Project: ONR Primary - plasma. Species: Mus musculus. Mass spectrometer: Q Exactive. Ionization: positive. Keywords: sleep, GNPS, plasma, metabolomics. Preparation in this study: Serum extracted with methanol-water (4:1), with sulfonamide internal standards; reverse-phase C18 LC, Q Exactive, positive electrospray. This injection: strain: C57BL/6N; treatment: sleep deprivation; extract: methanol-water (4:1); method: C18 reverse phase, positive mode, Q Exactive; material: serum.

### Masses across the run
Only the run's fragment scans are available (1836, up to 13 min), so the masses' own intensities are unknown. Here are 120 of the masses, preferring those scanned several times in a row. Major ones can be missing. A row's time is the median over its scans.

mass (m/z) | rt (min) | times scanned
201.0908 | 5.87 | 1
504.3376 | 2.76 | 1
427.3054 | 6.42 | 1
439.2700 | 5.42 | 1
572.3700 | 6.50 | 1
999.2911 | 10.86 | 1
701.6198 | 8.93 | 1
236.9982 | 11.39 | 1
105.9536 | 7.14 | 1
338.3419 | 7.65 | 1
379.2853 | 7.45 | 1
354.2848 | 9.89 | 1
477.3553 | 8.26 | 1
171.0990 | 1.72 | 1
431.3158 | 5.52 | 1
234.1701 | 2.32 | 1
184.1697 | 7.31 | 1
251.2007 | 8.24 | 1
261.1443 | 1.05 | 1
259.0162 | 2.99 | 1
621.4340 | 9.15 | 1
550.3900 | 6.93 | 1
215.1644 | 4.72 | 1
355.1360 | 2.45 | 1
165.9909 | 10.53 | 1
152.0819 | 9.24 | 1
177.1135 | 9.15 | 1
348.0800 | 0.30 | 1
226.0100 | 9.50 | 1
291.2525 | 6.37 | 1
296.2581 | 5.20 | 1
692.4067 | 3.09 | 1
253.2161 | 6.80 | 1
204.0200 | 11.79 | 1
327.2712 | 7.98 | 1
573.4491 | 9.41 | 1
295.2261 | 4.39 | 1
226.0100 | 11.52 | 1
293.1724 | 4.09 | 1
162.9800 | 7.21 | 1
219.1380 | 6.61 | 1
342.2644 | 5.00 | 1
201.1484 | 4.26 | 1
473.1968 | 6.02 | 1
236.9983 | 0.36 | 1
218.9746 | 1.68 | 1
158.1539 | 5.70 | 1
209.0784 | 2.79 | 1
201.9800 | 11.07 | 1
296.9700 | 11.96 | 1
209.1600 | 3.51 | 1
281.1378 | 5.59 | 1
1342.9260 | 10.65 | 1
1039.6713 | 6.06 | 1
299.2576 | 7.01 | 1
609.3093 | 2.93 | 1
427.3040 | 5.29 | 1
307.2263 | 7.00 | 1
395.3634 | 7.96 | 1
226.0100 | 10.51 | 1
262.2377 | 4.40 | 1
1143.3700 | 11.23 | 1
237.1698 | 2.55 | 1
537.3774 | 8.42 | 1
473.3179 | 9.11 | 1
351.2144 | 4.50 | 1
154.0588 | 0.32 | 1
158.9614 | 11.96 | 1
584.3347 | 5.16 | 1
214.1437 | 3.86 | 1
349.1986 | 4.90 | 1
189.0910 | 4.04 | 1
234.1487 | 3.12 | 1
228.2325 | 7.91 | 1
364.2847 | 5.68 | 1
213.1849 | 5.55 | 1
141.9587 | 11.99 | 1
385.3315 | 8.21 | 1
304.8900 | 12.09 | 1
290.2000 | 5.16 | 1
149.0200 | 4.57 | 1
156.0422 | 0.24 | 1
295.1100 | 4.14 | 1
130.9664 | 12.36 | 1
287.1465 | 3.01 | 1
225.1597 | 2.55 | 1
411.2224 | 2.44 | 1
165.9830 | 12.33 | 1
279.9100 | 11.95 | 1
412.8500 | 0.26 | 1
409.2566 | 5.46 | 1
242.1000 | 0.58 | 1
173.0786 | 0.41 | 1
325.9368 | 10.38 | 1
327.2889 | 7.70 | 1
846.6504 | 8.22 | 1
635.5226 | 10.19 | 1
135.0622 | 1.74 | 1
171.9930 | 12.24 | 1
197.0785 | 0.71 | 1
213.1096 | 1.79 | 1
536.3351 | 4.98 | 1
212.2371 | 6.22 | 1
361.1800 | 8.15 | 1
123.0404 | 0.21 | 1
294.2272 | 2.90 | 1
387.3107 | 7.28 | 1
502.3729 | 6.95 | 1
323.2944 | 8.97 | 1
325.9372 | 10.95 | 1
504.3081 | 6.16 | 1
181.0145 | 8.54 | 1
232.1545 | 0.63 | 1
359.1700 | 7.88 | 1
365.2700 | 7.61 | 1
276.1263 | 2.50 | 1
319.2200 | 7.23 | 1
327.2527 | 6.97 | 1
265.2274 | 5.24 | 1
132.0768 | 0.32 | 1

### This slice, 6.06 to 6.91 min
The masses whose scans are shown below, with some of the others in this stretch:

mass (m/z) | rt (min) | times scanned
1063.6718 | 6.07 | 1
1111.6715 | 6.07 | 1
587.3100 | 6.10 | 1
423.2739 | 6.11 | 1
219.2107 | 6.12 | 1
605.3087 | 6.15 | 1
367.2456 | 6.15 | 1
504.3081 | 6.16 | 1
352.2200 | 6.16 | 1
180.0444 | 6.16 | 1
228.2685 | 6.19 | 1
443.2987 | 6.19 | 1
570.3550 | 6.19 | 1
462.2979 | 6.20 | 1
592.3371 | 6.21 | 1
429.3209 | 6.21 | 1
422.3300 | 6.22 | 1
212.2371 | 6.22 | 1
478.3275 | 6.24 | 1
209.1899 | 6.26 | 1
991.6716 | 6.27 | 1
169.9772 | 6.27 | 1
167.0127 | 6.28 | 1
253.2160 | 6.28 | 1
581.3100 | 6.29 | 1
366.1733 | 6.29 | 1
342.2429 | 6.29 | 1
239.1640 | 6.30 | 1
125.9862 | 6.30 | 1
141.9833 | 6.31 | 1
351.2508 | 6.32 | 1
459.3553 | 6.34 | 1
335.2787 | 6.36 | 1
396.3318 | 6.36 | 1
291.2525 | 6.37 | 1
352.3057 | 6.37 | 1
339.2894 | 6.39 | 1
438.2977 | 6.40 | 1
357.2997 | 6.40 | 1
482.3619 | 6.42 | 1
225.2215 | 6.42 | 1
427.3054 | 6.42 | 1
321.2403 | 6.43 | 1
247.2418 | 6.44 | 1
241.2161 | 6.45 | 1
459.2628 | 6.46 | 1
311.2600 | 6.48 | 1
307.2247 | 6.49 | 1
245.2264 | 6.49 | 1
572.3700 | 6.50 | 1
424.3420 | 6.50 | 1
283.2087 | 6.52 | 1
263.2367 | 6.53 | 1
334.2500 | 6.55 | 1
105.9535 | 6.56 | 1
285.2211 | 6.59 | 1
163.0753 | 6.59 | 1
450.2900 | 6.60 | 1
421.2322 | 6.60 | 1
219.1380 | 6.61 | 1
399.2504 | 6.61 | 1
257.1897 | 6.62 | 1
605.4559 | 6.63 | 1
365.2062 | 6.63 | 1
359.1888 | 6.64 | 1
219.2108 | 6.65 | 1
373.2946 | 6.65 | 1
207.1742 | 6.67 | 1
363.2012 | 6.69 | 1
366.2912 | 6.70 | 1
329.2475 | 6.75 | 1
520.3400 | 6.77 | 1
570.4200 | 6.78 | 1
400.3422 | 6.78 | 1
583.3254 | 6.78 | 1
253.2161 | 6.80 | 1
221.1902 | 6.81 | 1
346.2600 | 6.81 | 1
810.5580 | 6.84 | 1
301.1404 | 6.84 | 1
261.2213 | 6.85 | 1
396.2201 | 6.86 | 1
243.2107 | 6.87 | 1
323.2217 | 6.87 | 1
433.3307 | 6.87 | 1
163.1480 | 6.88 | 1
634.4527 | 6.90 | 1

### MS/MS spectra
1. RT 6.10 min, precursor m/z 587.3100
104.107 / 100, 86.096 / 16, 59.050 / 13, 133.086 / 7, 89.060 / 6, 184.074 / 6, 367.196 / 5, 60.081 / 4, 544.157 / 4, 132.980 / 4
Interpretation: Best ion formula, uncertain: C28H48N2O9P+. Another ion of the same compound would help confirm this.
Peak assignments:
- 59.050: C3H7O+
- 60.081: C3H10N+
- 86.096: C5H12N+
- 89.060: C4H9O2+
- 104.107: C5H14NO+
- 132.980: C2H2N2O3P+
- 133.086: C6H13O3+
- 184.074: C5H15NO4P+

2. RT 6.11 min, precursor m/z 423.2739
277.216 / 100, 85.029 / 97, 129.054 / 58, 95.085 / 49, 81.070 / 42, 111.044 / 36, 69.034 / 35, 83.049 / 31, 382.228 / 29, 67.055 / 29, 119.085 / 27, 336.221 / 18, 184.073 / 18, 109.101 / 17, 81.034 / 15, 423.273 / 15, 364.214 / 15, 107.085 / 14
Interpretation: Best ion formula, uncertain: C24H39O6+. This scan alone may not settle the call.
Peak assignments:
- 67.055: C5H7+
- 69.034: C4H5O+
- 81.034: C5H5O+
- 81.070: C6H9+
- 83.049: C5H7O+
- 85.029: C4H5O2+
- 95.085: C7H11+
- 107.085: C8H11+
- 109.101: C8H13+
- 111.044: C6H7O2+
- 119.085: C9H11+
- 129.054: C6H9O3+
- 277.216: C18H29O2+
- 423.273: C24H39O6+ (precursor)

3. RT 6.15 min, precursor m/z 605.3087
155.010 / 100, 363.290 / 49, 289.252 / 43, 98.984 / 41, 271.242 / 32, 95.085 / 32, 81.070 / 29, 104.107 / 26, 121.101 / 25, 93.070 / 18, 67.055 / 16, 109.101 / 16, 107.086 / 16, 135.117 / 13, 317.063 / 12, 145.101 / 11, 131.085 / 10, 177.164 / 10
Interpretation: Best ion formula, uncertain: C29H50O11P+.
Peak assignments:
- 67.055: C5H7+
- 81.070: C6H9+
- 93.070: C7H9+
- 95.085: C7H11+
- 98.984: H4O4P+
- 107.086: C8H11+
- 109.101: C8H13+
- 121.101: C9H13+
- 131.085: C10H11+
- 135.117: C10H15+
- 145.101: C11H13+
- 155.010: C3H8O5P+
- 177.164: C13H21+
- 271.242: C20H31+
- 289.252: C20H33O+
- 317.063: C9H18O10P+
- 363.290: C23H39O3+

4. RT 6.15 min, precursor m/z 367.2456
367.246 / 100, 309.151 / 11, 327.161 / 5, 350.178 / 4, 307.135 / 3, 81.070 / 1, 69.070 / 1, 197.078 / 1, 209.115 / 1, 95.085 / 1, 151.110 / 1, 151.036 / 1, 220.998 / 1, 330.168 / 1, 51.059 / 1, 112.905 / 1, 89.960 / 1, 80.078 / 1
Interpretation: Small ions: 95.085 C7H11+, 81.070 C6H9+, 69.070 C5H9+.

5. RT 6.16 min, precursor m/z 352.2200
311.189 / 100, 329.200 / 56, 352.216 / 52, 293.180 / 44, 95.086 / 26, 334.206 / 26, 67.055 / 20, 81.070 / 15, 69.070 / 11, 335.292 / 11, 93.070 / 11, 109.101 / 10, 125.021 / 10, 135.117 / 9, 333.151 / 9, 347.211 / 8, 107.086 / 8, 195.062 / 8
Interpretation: Small ions: 135.117 C10H15+, 109.101 C8H13+, 107.086 C8H11+, 95.086 C7H11+, 93.070 C7H9+, 81.070 C6H9+, 69.070 C5H9+, 67.055 C5H7+.

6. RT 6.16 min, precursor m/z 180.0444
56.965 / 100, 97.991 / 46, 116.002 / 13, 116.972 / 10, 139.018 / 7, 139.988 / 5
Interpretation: Probably not a sample metabolite as such: calcium adduct ion, CaC6H10N3O+.

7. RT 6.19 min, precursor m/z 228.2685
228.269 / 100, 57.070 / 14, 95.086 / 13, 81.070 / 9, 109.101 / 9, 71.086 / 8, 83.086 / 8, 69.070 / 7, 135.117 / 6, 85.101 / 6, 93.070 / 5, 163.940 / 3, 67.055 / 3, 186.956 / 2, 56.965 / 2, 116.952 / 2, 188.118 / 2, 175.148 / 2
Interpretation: Ion formula C15H34N+; adduct and structure open.

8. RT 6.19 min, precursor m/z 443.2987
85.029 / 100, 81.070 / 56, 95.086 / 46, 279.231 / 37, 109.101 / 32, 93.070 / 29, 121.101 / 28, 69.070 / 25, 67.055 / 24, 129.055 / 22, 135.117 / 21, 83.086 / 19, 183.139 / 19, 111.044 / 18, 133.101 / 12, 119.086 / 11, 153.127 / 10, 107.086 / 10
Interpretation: Best ion formula, uncertain: C24H43O7+.
Peak assignments:
- 67.055: C5H7+
- 69.070: C5H9+
- 81.070: C6H9+
- 83.086: C6H11+
- 85.029: C4H5O2+
- 93.070: C7H9+
- 95.086: C7H11+
- 107.086: C8H11+
- 109.101: C8H13+
- 111.044: C6H7O2+
- 119.086: C9H11+
- 121.101: C9H13+
- 129.055: C6H9O3+
- 133.101: C10H13+
- 135.117: C10H15+
- 153.127: C10H17O+
- 183.139: C11H19O2+
- 279.231: C18H31O2+

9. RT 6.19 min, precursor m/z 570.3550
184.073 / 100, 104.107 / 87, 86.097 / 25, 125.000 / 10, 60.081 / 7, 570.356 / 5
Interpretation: Lipid: LPC 22:5 (C30H52NO7P, [M+H]+).
Peak assignments:
- 60.081: C3H10N+
- 86.097: C5H12N+
- 104.107: C5H14NO+
- 125.000: C2H6O4P+
- 184.073: C5H15NO4P+
- 570.356: C30H53NO7P+ (precursor)

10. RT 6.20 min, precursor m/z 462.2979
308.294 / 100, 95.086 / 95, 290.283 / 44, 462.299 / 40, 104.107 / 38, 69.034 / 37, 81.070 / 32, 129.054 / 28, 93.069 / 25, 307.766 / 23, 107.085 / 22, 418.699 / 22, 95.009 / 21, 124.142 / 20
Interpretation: Best ion formula, uncertain: C23H45NO6P+. This scan alone may not settle the call.
Peak assignments:
- 69.034: C4H5O+
- 81.070: C6H9+
- 93.069: C7H9+
- 95.086: C7H11+
- 104.107: C5H14NO+
- 107.085: C8H11+
- 129.054: C6H9O3+
- 308.294: C20H38NO+
- 462.299: C23H45NO6P+ (precursor)

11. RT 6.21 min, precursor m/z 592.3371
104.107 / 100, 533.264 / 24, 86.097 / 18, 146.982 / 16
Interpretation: Appears at about the same time as scan 9, and the two masses fit one molecule, C30H52NO7P, as [M+H]+ there and [M+Na]+ here. A weak lead: LPC 22:5, C30H52NO7P, [M+Na]+.
Peak assignments:
- 86.097: C5H12N+
- 104.107: C5H14NO+
- 146.982: C2H5NaO4P+
- 533.264: C27H43NaO7P+ (C3H9N lost)

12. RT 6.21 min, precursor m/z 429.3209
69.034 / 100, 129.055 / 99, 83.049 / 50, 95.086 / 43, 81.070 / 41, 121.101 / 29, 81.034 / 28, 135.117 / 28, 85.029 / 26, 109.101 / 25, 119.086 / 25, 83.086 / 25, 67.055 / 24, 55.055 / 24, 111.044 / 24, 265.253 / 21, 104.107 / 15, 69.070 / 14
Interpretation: Tentatively Sorbitan monooleate, CCCCCCCCC=CCCCCCCCC(=O)OCC(O)C1OCC(O)C1O or a related isomer (C24H44O6, [M+H]+).
Peak assignments:
- 55.055: C4H7+
- 67.055: C5H7+
- 69.034: C4H5O+
- 69.070: C5H9+
- 81.034: C5H5O+
- 81.070: C6H9+
- 83.049: C5H7O+
- 83.086: C6H11+
- 85.029: C4H5O2+
- 95.086: C7H11+
- 109.101: C8H13+
- 111.044: C6H7O2+
- 119.086: C9H11+
- 121.101: C9H13+
- 129.055: C6H9O3+
- 135.117: C10H15+
- 265.253: C18H33O+
Candidates for C24H44O6 [M+H]+, with the chance of each:
- Sorbitan monooleate, CCCCCCCCC=CCCCCCCCC(=O)OCC(O)C1OCC(O)C1O 0.38
- CCCCCCCCC=CCCCCCCCC(=O)OC(CO)C1OCC(O)C1O 0.05
- other 0.57

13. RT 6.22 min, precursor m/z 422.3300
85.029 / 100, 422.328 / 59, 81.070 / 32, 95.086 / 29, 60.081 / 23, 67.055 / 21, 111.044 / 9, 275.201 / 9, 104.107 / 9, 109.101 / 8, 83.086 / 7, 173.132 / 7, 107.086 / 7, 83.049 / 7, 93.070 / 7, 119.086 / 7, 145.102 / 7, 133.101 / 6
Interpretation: Candidate ion formulas, none certain: C22H48NO4S+, score 0.15. Small ions: 173.132 C13H17+, 133.101 C10H13+, 119.086 C9H11+, 109.101 C8H13+, 107.086 C8H11+, 104.107 C5H14NO+, 95.086 C7H11+, 93.070 C7H9+, 85.029 C4H5O2+, 83.086 C6H11+, 83.049 C5H7O+, 81.070 C6H9+, 67.055 C5H7+, 60.081 C3H10N+.

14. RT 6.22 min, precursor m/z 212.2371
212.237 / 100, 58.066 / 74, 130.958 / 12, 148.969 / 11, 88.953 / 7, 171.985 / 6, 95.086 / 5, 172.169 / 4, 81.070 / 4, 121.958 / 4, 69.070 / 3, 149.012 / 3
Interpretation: Ion formula C14H30N+; adduct and structure open.
Peak assignments:
- 58.066: C3H8N+
- 69.070: C5H9+
- 81.070: C6H9+
- 95.086: C7H11+
- 212.237: C14H30N+ (precursor)

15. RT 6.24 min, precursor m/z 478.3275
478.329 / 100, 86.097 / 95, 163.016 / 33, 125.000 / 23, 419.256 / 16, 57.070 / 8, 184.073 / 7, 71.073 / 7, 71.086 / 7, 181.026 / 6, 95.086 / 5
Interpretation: Likely the lipid LPC 16:0 (C24H50NO7P, [M+H-H2O]+).
Peak assignments:
- 57.070: C4H9+
- 71.086: C5H11+
- 86.097: C5H12N+
- 95.086: C7H11+
- 125.000: C2H6O4P+
- 163.016: C5H8O4P+
- 181.026: C5H10O5P+
- 184.073: C5H15NO4P+
- 419.256: C21H40O6P+ (C3H9N lost)
- 478.329: C24H49NO6P+ (precursor)

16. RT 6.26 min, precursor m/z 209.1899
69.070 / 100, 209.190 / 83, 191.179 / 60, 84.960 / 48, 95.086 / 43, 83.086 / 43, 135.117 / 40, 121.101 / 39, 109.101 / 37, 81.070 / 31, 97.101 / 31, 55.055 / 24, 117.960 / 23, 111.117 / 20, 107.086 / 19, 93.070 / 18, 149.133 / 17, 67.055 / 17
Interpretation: Ion C14H25O+, likely [M+H-H2O]+ of C14H26O2; structure open.
Peak assignments:
- 55.055: C4H7+
- 67.055: C5H7+
- 69.070: C5H9+
- 81.070: C6H9+
- 83.086: C6H11+
- 93.070: C7H9+
- 95.086: C7H11+
- 97.101: C7H13+
- 107.086: C8H11+
- 109.101: C8H13+
- 111.117: C8H15+ (C6H10O lost)
- 121.101: C9H13+ (C5H12O lost)
- 135.117: C10H15+ (C4H10O lost)
- 149.133: C11H17+ (C3H8O lost)
- 191.179: C14H23+ (H2O lost)
- 209.190: C14H25O+ (precursor)

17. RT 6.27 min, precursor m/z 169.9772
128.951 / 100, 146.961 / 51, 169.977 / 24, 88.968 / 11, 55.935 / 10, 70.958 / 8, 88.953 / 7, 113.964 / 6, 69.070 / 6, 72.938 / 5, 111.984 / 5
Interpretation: Reads as inorganic or metal-containing ion.

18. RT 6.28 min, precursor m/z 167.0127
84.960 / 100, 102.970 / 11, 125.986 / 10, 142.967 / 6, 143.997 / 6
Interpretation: Reads as inorganic or metal-containing ion.

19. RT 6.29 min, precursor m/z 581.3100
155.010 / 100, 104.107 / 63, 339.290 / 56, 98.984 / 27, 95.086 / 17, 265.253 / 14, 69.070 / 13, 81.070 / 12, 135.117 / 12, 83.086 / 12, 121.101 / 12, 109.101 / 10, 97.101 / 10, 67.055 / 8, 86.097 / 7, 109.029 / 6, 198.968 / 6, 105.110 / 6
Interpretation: A weak lead: LPI 18:1, C27H51O12P, [M+H-H2O]+.
Peak assignments:
- 67.055: C5H7+
- 69.070: C5H9+
- 81.070: C6H9+
- 83.086: C6H11+
- 95.086: C7H11+
- 97.101: C7H13+
- 98.984: H4O4P+
- 109.029: C6H5O2+
- 109.101: C8H13+
- 121.101: C9H13+
- 135.117: C10H15+
- 155.010: C3H8O5P+
- 265.253: C18H33O+
- 339.290: C21H39O3+

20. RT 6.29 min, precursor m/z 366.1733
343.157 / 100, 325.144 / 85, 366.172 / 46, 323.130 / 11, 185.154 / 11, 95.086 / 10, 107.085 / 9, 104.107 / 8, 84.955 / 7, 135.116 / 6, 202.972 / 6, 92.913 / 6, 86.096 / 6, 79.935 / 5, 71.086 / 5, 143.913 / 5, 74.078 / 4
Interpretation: Small ions: 135.116 C10H15+, 107.085 C8H11+, 104.107 C5H14NO+, 95.086 C7H11+, 86.096 C5H12N+, 71.086 C5H11+.

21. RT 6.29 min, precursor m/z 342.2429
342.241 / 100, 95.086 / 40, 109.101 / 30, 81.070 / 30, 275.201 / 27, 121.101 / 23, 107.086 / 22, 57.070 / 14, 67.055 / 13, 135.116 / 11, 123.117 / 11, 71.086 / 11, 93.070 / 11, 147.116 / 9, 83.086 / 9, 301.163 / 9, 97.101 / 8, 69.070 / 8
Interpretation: Candidate ion formulas, none certain: C22H32NO2+, score 0.83. Under C22H32NO2+: peaks explained: 275.201 C18H27O2+, 147.116 C11H15+, 135.116 C10H15+, 123.117 C9H15+, 121.101 C9H13+, 109.101 C8H13+, 107.086 C8H11+, 97.101 C7H13+, 95.086 C7H11+, 93.070 C7H9+, 83.086 C6H11+, 81.070 C6H9+, 71.086 C5H11+, 69.070 C5H9+, 67.055 C5H7+, 57.070 C4H9+.

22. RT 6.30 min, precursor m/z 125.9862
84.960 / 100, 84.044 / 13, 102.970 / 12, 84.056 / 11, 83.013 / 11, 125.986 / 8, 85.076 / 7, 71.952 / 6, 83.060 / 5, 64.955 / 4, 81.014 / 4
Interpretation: Reads as inorganic or metal-containing ion.

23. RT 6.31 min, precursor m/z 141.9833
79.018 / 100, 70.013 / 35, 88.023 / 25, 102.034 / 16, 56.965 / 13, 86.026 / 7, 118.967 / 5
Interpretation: Small ions: 79.018 C5H3O+.

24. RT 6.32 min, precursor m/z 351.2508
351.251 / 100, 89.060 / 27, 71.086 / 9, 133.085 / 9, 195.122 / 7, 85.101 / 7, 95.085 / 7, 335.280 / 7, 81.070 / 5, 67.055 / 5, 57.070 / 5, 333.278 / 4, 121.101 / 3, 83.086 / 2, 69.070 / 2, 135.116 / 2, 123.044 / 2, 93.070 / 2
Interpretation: Ion C19H36NaO4+, likely [M+Na]+ of C19H36O4; structure open.
Peak assignments:
- 57.070: C4H9+
- 67.055: C5H7+
- 69.070: C5H9+
- 71.086: C5H11+
- 81.070: C6H9+
- 83.086: C6H11+
- 85.101: C6H13+
- 93.070: C7H9+
- 95.085: C7H11+
- 121.101: C9H13+
- 123.044: C7H7O2+
- 135.116: C10H15+
- 351.251: C19H36NaO4+ (precursor)

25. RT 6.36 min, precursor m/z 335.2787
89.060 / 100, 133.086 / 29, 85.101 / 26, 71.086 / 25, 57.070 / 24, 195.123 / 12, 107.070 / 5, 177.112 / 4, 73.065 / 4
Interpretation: Tentatively 2-[2-[2-(2-decoxyethoxy)ethoxy]ethoxy]ethanol, CCCCCCCCCCOCCOCCOCCOCCO or a related isomer (C18H38O5, [M+H]+). Class: Organooxygen compounds.
Peak assignments:
- 57.070: C4H9+
- 71.086: C5H11+
- 73.065: C4H9O+
- 85.101: C6H13+
- 107.070: C4H11O3+
- 195.123: C8H19O5+

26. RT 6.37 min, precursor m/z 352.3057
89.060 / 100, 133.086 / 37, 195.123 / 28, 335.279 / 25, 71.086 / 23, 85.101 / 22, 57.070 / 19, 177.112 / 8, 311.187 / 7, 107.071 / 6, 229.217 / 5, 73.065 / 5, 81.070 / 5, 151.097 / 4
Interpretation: Comes out with scan 25, and together they fit one molecule, C18H38O5, as [M+H]+ there and [M+NH4]+ here. That would make the ion C18H42NO5+.
Peak assignments:
- 57.070: C4H9+
- 71.086: C5H11+
- 73.065: C4H9O+
- 81.070: C6H9+
- 85.101: C6H13+
- 107.071: C4H11O3+
- 151.097: C6H15O4+
- 195.123: C8H19O5+
- 335.279: C18H39O5+ (NH3 lost)
Candidates for C18H38O5 [M+NH4]+, with the chance of each:
- 2-[2-[2-(2-decoxyethoxy)ethoxy]ethoxy]ethanol, CCCCCCCCCCOCCOCCOCCOCCO 0.37
- 2-[2-[2-[2-(8-methylnonoxy)ethoxy]ethoxy]ethoxy]ethanol, CC(C)CCCCCCCOCCOCCOCCOCCO 0.05
- other 0.58

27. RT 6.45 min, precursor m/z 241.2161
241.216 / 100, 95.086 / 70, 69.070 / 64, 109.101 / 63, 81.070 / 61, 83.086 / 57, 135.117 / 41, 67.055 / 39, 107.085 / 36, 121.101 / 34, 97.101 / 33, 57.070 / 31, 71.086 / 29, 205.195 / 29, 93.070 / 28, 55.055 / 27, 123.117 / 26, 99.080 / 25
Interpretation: Level 3: related to FA 14:1, with +CH2 (+14.0157 Da). That gives C15H28O2 ([M+H]+). Probably one more CH2 (methylated form or homolog); the site is not known. The formula is firmer than the structure.
Peak assignments:
- 55.055: C4H7+
- 57.070: C4H9+
- 67.055: C5H7+
- 69.070: C5H9+
- 71.086: C5H11+
- 81.070: C6H9+
- 83.086: C6H11+
- 93.070: C7H9+
- 95.086: C7H11+
- 97.101: C7H13+
- 99.080: C6H11O+
- 107.085: C8H11+
- 109.101: C8H13+
- 121.101: C9H13+
- 123.117: C9H15+
- 205.195: C15H25+ (2 H2O lost)
- 241.216: C15H29O2+ (precursor)

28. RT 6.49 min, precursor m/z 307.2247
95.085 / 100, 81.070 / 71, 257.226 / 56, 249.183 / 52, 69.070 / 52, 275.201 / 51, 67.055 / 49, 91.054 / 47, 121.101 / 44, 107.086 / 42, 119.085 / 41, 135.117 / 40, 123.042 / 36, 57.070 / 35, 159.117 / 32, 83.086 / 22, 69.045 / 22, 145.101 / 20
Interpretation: Ion formula C17H32NaO3+; adduct and structure open. Another ion of the same compound would help confirm this.
Peak assignments:
- 57.070: C4H9+
- 67.055: C5H7+
- 69.070: C5H9+
- 81.070: C6H9+
- 83.086: C6H11+
- 91.054: C7H7+
- 95.085: C7H11+
- 107.086: C8H11+
- 119.085: C9H11+
- 121.101: C9H13+
- 123.042: C5H8NaO2+
- 135.117: C10H15+
- 145.101: C11H13+
- 159.117: C12H15+
- 249.183: C14H26NaO2+ (C3H6O lost)

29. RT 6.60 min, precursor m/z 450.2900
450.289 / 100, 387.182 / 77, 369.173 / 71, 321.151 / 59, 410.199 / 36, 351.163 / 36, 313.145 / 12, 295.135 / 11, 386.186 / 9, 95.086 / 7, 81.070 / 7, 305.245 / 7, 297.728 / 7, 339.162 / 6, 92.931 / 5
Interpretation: Small ions: 95.086 C7H11+, 81.070 C6H9+.

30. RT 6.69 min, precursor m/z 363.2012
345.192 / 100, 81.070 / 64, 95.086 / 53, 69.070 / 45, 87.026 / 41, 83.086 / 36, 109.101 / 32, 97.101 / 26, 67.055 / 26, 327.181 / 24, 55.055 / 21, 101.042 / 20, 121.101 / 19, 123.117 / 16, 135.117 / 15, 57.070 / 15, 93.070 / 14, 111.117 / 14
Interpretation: Formula only (level 4): C17H30O8, [M+H]+.
Peak assignments:
- 55.055: C4H7+
- 57.070: C4H9+
- 67.055: C5H7+
- 69.070: C5H9+
- 81.070: C6H9+
- 83.086: C6H11+
- 93.070: C7H9+
- 95.086: C7H11+
- 97.101: C7H13+
- 109.101: C8H13+
- 111.117: C8H15+
- 121.101: C9H13+
- 123.117: C9H15+
- 135.117: C10H15+
- 327.181: C17H27O6+ (2 H2O lost)
- 345.192: C17H29O7+ (H2O lost)

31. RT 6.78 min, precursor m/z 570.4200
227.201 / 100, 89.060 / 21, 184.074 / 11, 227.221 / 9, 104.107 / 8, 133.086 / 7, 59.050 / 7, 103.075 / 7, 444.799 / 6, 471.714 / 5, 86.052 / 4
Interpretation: Tentatively CCCCCCCCCCCC(=O)OCCOCCOCCOCCOCCOCCOCCOCCO or a related isomer (C28H56O10, [M+NH4]+).
Peak assignments:
- 59.050: C3H7O+
- 89.060: C4H9O2+
- 103.075: C5H11O2+
- 133.086: C6H13O3+
- 227.201: C14H27O2+

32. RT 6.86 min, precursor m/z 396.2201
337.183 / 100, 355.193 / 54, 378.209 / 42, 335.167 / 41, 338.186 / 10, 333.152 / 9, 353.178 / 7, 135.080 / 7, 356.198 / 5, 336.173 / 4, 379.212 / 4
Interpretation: Precursor ion composition C21H34NO4S+; no structure assigned.
Peak assignments:
- 135.080: C9H11O+
- 333.152: C19H25O3S+
- 335.167: C19H27O3S+ (C2H7NO lost)
- 337.183: C19H29O3S+ (C2H5NO lost)
- 353.178: C19H29O4S+ (C2H5N lost)
- 355.193: C19H31O4S+ (C2H3N lost)
- 378.209: C21H32NO3S+ (H2O lost)

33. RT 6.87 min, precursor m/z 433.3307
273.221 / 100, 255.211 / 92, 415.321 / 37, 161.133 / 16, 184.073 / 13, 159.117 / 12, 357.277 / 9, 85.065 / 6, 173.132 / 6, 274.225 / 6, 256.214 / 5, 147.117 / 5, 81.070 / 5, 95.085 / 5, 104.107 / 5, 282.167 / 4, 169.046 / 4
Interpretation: Ion formula C27H45O4+; adduct and structure open.
Peak assignments:
- 81.070: C6H9+
- 85.065: C5H9O+
- 95.085: C7H11+
- 147.117: C11H15+
- 159.117: C12H15+
- 161.133: C12H17+
- 173.132: C13H17+
- 255.211: C19H27+
- 273.221: C19H29O+
- 415.321: C27H43O3+ (H2O lost)

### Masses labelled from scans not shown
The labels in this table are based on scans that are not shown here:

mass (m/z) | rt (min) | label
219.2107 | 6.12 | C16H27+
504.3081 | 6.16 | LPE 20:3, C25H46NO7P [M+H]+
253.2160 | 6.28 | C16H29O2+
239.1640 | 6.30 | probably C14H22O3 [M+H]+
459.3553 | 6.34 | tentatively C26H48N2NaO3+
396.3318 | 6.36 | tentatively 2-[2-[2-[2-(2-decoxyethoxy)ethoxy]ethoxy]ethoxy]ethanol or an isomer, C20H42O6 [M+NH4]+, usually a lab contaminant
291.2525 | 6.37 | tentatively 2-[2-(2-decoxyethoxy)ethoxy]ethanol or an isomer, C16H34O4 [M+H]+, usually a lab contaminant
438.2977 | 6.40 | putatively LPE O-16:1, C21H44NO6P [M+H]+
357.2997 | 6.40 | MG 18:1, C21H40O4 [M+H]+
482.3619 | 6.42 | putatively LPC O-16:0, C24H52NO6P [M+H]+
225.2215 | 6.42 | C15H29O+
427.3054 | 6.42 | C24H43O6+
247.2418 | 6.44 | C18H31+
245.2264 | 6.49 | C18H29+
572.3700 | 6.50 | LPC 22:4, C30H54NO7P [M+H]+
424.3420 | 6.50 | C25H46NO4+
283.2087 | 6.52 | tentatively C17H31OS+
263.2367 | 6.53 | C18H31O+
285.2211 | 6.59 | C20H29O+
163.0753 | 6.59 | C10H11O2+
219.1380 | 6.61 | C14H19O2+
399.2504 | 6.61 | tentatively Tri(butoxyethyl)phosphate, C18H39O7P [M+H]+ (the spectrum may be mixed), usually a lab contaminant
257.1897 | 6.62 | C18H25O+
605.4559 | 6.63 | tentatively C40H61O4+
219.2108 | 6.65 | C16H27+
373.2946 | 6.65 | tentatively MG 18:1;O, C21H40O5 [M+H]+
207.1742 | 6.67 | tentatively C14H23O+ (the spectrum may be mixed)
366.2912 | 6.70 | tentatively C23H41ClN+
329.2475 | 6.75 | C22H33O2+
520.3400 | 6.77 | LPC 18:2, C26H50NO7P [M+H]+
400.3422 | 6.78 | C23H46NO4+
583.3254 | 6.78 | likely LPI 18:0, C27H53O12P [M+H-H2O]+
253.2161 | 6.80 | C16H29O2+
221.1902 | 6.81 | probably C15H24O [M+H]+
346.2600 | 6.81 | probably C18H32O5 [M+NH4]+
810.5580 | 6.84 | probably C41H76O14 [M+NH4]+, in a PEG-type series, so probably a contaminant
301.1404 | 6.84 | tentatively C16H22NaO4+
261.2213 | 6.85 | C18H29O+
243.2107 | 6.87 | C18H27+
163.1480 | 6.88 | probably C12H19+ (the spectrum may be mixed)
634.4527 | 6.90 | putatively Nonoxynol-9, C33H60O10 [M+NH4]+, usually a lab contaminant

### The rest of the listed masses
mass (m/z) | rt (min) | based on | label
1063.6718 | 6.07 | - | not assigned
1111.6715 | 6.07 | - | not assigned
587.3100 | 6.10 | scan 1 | tentatively C28H48N2O9P+
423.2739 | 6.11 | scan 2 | tentatively C24H39O6+
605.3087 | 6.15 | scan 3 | tentatively C29H50O11P+
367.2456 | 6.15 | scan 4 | not assigned
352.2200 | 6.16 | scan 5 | not assigned
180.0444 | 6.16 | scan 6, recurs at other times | probably a calcium adduct ion (perhaps background, or a peak's tail)
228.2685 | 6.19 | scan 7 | probably C15H34N+
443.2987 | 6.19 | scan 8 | tentatively C24H43O7+
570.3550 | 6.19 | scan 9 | LPC 22:5, C30H52NO7P [M+H]+
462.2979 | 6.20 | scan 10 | tentatively C23H45NO6P+
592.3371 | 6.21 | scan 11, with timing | probably [M+Na]+ of the molecule that gives 570.3550 (LPC 22:5)
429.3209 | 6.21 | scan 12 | tentatively Sorbitan monooleate or an isomer, C24H44O6 [M+H]+, usually a lab contaminant
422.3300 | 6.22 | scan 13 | not assigned
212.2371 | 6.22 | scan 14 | C14H30N+
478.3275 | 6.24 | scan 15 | likely LPC 16:0, C24H50NO7P [M+H-H2O]+
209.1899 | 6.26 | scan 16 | probably C14H26O2 [M+H-H2O]+
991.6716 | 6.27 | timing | probably [2M+H]+ of the molecule that gives 478.3275 (likely LPC 16:0)
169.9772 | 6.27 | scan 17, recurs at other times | probably an inorganic or metal-containing ion (perhaps background, or a peak's tail)
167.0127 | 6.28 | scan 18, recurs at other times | probably an inorganic or metal-containing ion (perhaps background, or a peak's tail)
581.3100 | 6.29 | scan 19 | tentatively LPI 18:1, C27H51O12P [M+H-H2O]+
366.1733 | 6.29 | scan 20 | not assigned
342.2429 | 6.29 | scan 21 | not assigned
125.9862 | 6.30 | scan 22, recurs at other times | probably an inorganic or metal-containing ion (perhaps background, or a peak's tail)
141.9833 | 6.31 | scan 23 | not assigned
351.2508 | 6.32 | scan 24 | probably C19H36O4 [M+Na]+
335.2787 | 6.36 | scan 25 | tentatively 2-[2-[2-(2-decoxyethoxy)ethoxy]ethoxy]ethanol or an isomer, C18H38O5 [M+H]+, usually a lab contaminant
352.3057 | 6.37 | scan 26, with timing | probably [M+NH4]+ of the molecule that gives 335.2787 (C18H38O5), usually a lab contaminant
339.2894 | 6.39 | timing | probably [M+H-H2O]+ of the molecule that gives 357.2997 (MG 18:1)
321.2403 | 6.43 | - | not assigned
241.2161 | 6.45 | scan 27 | probably C15H28O2 [M+H]+
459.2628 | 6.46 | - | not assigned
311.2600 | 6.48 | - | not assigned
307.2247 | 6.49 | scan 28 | probably C17H32NaO3+
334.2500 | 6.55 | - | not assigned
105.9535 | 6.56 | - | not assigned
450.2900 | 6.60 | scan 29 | not assigned
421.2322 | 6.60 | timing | probably [M+Na]+ of the molecule that gives 399.2504 (tentatively Tri(butoxyethyl)phosphate), usually a lab contaminant
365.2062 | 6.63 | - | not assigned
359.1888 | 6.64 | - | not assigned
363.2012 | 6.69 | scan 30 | probably C17H30O8 [M+H]+
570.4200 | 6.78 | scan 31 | tentatively CCCCCCCCCCCC(=O)OCCOCCOCCOCCOCCOCCOCCOCCO or an isomer, C28H56O10 [M+NH4]+, usually a lab contaminant
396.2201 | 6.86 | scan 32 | C21H34NO4S+
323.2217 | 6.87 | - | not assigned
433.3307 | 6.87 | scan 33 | C27H45O4+

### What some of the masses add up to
- At 6.19 min, 2 masses probably come from one molecule, LPC 22:5 (C30H52NO7P): 570.3550 [M+H]+ and 592.3371 [M+Na]+.
- At 6.24 min, 2 masses probably come from one molecule, likely LPC 16:0 (C24H50NO7P): 478.3275 [M+H-H2O]+ and 991.6716 [2M+H]+.
- At 6.36 min, 2 masses probably come from one molecule, tentatively 2-[2-[2-(2-decoxyethoxy)ethoxy]ethoxy]ethanol or an isomer (C18H38O5), usually a lab contaminant: 335.2787 [M+H]+ and 352.3057 [M+NH4]+.
- At 6.40 min, 2 masses probably come from one molecule, MG 18:1 (C21H40O4): 357.2997 [M+H]+ and 339.2894 [M+H-H2O]+.
- At 6.61 min, 2 masses probably come from one molecule, tentatively Tri(butoxyethyl)phosphate (C18H39O7P), usually a lab contaminant: 399.2504 [M+H]+ and 421.2322 [M+Na]+.